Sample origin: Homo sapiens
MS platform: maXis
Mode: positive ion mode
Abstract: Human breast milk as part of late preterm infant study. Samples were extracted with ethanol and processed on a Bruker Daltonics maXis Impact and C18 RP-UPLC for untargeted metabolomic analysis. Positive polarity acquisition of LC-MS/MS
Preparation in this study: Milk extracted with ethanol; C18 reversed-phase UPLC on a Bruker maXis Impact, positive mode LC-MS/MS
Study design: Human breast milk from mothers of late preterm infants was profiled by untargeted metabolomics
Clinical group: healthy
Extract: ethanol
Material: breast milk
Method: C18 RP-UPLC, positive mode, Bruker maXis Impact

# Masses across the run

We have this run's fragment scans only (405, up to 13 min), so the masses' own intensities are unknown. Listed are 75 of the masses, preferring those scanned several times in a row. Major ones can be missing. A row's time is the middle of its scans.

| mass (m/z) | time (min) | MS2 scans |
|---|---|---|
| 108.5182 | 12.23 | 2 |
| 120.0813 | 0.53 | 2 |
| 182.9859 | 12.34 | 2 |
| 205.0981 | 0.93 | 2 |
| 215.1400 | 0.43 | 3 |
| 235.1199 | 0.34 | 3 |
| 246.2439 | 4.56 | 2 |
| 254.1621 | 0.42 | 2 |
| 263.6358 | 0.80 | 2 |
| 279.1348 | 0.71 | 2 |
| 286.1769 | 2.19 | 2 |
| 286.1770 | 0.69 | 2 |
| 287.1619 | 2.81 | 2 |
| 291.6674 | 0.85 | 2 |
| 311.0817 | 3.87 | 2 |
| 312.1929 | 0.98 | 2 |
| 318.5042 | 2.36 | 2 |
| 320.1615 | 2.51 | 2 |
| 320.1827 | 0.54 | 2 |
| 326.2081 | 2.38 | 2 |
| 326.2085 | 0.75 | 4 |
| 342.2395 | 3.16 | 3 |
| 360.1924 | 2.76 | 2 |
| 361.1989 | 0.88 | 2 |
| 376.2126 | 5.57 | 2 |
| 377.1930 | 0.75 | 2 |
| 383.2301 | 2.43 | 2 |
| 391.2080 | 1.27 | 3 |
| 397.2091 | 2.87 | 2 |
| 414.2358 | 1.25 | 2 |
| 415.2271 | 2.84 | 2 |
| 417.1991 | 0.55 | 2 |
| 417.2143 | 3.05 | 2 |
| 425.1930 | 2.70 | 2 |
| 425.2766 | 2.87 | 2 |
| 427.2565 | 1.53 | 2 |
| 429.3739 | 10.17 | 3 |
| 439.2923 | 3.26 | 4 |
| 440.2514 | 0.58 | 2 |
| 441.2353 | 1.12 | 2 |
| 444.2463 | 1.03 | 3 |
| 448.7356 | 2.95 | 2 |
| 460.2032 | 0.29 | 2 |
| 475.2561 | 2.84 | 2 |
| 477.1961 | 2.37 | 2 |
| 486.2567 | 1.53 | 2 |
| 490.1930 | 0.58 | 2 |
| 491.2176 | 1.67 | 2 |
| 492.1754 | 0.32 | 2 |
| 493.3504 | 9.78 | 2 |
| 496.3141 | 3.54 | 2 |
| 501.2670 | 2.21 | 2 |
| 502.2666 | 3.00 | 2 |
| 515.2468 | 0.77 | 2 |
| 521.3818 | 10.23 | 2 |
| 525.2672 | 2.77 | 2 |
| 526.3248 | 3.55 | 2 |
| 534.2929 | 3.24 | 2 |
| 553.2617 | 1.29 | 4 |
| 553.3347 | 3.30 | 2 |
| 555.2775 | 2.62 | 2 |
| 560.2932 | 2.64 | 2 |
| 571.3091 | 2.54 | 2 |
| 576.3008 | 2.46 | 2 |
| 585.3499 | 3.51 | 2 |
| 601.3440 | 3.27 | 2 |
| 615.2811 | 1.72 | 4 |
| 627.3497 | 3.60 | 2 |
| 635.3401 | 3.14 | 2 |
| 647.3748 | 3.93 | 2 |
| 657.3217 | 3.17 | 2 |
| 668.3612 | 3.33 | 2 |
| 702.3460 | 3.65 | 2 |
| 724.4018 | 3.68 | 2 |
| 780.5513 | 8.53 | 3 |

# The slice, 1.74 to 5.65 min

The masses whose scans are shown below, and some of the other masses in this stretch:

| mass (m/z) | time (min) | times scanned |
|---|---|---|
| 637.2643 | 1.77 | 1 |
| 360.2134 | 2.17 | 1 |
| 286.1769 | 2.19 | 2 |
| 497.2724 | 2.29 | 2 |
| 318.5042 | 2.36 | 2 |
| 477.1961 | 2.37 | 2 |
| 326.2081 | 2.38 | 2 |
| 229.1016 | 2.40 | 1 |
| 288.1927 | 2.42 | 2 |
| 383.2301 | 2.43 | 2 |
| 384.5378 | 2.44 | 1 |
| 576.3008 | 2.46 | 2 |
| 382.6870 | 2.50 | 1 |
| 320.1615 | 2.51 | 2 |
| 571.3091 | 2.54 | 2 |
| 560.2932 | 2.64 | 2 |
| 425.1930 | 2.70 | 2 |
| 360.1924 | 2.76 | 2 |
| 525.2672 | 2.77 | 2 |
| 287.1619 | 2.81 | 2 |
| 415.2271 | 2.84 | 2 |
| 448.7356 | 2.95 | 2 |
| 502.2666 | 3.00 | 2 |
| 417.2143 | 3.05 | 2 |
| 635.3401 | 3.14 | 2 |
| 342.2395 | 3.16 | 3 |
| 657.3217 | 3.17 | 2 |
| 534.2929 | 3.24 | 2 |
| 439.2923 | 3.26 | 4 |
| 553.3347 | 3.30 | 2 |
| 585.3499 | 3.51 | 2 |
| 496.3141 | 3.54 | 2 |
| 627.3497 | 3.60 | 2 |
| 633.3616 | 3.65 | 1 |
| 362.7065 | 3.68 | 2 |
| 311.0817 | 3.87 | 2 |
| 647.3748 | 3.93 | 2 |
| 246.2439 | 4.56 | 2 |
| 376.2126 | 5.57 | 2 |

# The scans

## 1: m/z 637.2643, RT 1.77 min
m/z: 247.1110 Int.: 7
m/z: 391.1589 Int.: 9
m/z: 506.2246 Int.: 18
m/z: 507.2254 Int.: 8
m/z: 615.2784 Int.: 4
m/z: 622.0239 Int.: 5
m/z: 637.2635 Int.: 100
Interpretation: Ion C26H42N6NaO9S+, likely [M+Na]+ of C26H42N6O9S; structure open. Class: Polypeptides. Another ion of the same compound would help confirm this.

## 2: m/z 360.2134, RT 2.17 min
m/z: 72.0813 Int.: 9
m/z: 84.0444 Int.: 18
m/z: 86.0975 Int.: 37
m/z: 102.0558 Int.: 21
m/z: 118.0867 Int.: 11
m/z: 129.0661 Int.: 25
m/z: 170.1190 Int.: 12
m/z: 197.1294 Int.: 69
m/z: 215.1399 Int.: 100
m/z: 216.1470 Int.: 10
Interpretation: Tentatively Glu-Ile-Val, CCC(C)C(NC(=O)C(N)CCC(=O)O)C(=O)NC(C(=O)O)C(C)C or a related isomer (C16H29N3O6, [M+H]+). Class: Polypeptides.
Peak formulas, by exact mass: m/z 72.0813 C4H10N+; m/z 84.0444 C4H6NO+; m/z 86.0975 C5H12N+; m/z 102.0558 C4H8NO2+; m/z 118.0867 C5H12NO2+; m/z 129.0661 C5H9N2O2+; m/z 170.1190 C9H16NO2+; m/z 197.1294 C10H17N2O2+; m/z 215.1399 C10H19N2O3+
Ranked candidates for C16H29N3O6 [M+H]+: Glu-Ile-Val, CCC(C)C(NC(=O)C(N)CCC(=O)O)C(=O)NC(C(=O)O)C(C)C, p=0.34; Glu-Leu-Val, CC(C)CC(NC(=O)C(N)CCC(=O)O)C(=O)NC(C(=O)O)C(C)C, p=0.09; not listed, p=0.57

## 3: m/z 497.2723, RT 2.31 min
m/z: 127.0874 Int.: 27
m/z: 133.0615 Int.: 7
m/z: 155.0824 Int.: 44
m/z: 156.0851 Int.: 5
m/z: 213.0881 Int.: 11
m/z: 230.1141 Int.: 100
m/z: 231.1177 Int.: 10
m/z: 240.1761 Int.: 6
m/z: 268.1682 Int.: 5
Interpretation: Tentatively CCC(C)C(NC(=O)C1CCCN1C(=O)CN)C(=O)N1CCCC1C(=O)NC(CC(N)=O)C(=O)O or a related isomer (C22H36N6O7, [M+H]+). Class: Polypeptides.
Peak formulas, by exact mass: m/z 127.0874 C6H11N2O+; m/z 133.0615 C4H9N2O3+; m/z 155.0824 C7H11N2O2+; m/z 230.1141 C9H16N3O4+; m/z 240.1761 C17H22N+

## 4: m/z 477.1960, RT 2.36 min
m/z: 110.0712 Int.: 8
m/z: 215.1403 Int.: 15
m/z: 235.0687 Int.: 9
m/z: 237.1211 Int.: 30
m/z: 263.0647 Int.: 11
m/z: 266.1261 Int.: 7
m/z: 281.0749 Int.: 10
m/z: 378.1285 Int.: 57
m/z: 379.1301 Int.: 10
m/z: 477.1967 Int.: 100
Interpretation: Ion C20H30N4NaO8+, likely [M+Na]+ of C20H30N4O8; structure open. Class: Polypeptides. This scan alone may not settle the call.
Peak formulas, by exact mass: m/z 110.0712 C5H8N3+; m/z 378.1285 C15H21N3NaO7+ loss of C5H9NO; m/z 477.1967 precursor
Ranked candidates for C20H30N4O8 [M+Na]+: CC(C)C(NC(=O)C1CCCN1C(=O)C(CCC(=O)O)NC(=O)C1CCC(=O)N1)C(=O)O (in silico), p=0.18; not listed, p=0.82

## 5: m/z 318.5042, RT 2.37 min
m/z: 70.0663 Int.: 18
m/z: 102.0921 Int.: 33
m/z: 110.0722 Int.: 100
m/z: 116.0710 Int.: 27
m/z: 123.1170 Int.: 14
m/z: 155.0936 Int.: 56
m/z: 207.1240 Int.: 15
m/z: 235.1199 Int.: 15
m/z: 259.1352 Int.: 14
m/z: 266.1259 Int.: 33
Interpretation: By mass alone: 116.0710 C5H10NO2+, 102.0921 C5H12NO+, 70.0663 C4H8N+.

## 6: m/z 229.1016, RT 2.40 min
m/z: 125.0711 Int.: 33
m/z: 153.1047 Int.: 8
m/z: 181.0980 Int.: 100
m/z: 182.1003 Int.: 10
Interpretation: Tentatively cyclo(methionylpropyl), CSCCC1NC(=O)C2CCCN2C1=O or a related isomer (C10H16N2O2S, [M+H]+).
Peak formulas, by exact mass: m/z 125.0711 C6H9N2O+; m/z 181.0980 C9H13N2O2+ loss of CH4S

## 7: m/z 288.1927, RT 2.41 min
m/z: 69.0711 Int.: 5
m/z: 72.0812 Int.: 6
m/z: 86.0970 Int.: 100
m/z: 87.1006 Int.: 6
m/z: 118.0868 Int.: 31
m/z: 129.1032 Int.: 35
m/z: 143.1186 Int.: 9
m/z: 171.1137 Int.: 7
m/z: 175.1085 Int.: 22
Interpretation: Tentatively Ile-Gly-Val, CCC(C)C(N)C(=O)NCC(=O)NC(C(=O)O)C(C)C or a related isomer (C13H25N3O4, [M+H]+). Class: Polypeptides.
Peak formulas, by exact mass: m/z 69.0711 C5H9+; m/z 72.0812 C4H10N+; m/z 86.0970 C5H12N+; m/z 118.0868 C5H12NO2+; m/z 129.1032 C6H13N2O+; m/z 143.1186 C7H15N2O+; m/z 171.1137 C8H15N2O2+; m/z 175.1085 C7H15N2O3+

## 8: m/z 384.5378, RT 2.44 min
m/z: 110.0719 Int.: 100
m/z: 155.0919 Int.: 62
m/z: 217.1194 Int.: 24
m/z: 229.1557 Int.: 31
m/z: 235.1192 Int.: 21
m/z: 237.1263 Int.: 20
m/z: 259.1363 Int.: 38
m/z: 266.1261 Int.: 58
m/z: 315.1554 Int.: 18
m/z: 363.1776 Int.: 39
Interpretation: Unknown.

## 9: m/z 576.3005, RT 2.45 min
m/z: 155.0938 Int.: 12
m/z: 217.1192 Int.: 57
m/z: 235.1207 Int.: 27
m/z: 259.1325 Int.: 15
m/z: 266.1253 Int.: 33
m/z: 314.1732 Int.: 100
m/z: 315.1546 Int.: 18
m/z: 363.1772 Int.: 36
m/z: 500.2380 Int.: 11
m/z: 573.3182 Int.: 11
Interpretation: Not annotated.

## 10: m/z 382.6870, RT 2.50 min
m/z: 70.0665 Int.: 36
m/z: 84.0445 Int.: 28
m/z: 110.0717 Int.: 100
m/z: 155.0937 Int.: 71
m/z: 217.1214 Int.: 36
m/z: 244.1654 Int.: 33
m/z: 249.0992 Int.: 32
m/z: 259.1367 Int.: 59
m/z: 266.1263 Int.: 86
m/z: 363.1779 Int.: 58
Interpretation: By mass alone: 84.0445 C4H6NO+.

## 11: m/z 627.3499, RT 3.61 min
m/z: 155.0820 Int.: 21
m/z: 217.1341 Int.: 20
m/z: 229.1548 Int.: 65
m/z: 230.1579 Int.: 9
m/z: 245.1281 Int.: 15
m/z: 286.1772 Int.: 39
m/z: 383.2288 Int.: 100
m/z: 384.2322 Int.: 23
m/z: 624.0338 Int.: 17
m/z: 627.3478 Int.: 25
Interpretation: Likely Isoleucine, L-prolyl-phenylalanyl-prolylglycyl-prolyl-, CCC(C)C(NC(=O)C1CCCN1C(=O)CNC(=O)C1CCCN1C(=O)C(Cc1ccccc1)NC(=O)C1CCCN1)C(=O)O or a close isomer (C32H46N6O7, [M+H]+).
Peak formulas, by exact mass: m/z 155.0820 C7H11N2O2+; m/z 217.1341 C13H17N2O+; m/z 229.1548 C11H21N2O3+; m/z 286.1772 C13H24N3O4+; m/z 627.3478 precursor

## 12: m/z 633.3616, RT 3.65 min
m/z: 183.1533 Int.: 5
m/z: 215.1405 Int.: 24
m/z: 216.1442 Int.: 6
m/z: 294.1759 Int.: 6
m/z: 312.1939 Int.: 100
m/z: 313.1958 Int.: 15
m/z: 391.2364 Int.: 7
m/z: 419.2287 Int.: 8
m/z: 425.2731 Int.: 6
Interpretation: Ion C31H49N6O8+, likely [M+H]+ of C31H48N6O8; structure open.
Peak formulas, by exact mass: m/z 215.1405 C10H19N2O3+; m/z 312.1939 C15H26N3O4+

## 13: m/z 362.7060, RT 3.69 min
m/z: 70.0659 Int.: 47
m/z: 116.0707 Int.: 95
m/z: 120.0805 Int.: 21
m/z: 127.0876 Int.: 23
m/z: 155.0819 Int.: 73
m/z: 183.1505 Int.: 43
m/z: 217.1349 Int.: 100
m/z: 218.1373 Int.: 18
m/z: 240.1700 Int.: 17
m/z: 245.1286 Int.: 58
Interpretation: By mass alone: 127.0876 C6H11N2O+, 120.0805 C8H10N+, 116.0707 C5H10NO2+, 70.0659 C4H8N+.

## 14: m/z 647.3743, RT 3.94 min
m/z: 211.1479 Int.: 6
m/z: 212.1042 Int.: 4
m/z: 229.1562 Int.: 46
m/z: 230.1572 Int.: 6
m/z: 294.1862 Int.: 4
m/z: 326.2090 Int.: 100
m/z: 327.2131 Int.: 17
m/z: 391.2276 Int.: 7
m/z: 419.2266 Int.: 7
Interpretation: Tentative composition C32H51N6O8+. This scan alone may not settle the call.
Peak formulas, by exact mass: m/z 211.1479 C16H19+; m/z 212.1042 C9H14N3O3+; m/z 229.1562 C11H21N2O3+; m/z 294.1862 C20H24NO+; m/z 326.2090 C16H28N3O4+; m/z 391.2276 C26H31O3+; m/z 419.2266 C16H31N6O7+

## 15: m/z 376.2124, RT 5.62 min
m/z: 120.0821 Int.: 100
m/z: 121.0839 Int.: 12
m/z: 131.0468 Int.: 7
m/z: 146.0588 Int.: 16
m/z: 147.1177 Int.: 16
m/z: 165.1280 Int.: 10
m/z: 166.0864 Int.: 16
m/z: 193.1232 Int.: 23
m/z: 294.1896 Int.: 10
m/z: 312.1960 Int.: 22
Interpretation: Ion C21H30NO5+, likely [M+H]+ of C21H29NO5; structure open. Class: Carboxylic acids and derivatives. This scan alone may not settle the call.
Peak formulas, by exact mass: m/z 120.0821 C8H10N+; m/z 147.1177 C11H15+; m/z 165.1280 C11H17O+; m/z 166.0864 C9H12NO2+; m/z 193.1232 C12H17O2+; m/z 312.1960 C20H26NO2+ loss of CH2O2 + H2O

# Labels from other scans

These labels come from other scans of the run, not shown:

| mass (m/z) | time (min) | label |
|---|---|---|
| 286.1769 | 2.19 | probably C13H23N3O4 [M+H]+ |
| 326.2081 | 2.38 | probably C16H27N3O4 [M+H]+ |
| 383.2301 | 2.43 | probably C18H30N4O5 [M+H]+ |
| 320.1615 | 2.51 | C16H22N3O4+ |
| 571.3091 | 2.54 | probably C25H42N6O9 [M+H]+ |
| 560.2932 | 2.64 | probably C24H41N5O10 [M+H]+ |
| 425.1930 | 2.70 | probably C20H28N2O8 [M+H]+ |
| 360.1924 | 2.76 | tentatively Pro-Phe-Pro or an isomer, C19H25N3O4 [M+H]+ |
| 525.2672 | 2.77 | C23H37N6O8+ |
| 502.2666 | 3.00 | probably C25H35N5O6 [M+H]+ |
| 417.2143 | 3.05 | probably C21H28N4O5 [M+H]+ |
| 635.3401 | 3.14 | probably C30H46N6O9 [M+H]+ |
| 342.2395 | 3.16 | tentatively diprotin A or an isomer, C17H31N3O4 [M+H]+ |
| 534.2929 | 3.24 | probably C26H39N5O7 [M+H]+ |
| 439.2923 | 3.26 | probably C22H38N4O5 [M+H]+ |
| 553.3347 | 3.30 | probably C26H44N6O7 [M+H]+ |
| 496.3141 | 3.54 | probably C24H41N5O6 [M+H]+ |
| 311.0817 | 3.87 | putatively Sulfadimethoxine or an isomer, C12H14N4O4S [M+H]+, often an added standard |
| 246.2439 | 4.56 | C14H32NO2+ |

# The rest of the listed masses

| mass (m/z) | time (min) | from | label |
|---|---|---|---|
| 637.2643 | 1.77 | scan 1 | probably C26H42N6O9S [M+Na]+ |
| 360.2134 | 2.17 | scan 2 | tentatively Glu-Ile-Val or an isomer, C16H29N3O6 [M+H]+ |
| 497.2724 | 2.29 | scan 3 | tentatively CCC(C)C(NC(=O)C1CCCN1C(=O)CN)C(=O)N1CCCC1C(=O)NC(CC(N)=O)C(=O)O or an isomer, C22H36N6O7 [M+H]+ |
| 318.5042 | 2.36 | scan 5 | unknown |
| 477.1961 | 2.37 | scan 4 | probably C20H30N4O8 [M+Na]+ |
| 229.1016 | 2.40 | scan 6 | tentatively cyclo(methionylpropyl) or an isomer, C10H16N2O2S [M+H]+ |
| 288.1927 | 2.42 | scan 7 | tentatively Ile-Gly-Val or an isomer, C13H25N3O4 [M+H]+ |
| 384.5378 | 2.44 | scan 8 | unknown |
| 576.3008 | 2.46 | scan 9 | unknown |
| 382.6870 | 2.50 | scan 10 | unknown |
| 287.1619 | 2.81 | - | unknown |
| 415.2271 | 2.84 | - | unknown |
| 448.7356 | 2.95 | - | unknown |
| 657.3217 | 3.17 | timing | probably [M+Na]+ of the molecule that gives 635.3401 (C30H46N6O9) |
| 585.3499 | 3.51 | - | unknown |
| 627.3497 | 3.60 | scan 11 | likely Isoleucine, L-prolyl-phenylalanyl-prolylglycyl-prolyl- or an isomer, C32H46N6O7 [M+H]+ |
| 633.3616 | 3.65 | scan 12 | probably C31H48N6O8 [M+H]+ |
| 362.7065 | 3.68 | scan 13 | unknown |
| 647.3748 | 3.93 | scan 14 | tentatively C32H51N6O8+ |
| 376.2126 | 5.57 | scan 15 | probably C21H29NO5 [M+H]+ |

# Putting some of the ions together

- At 3.14 min, 2 masses probably come from one molecule, C30H46N6O9: 635.3401 [M+H]+ and 657.3217 [M+Na]+.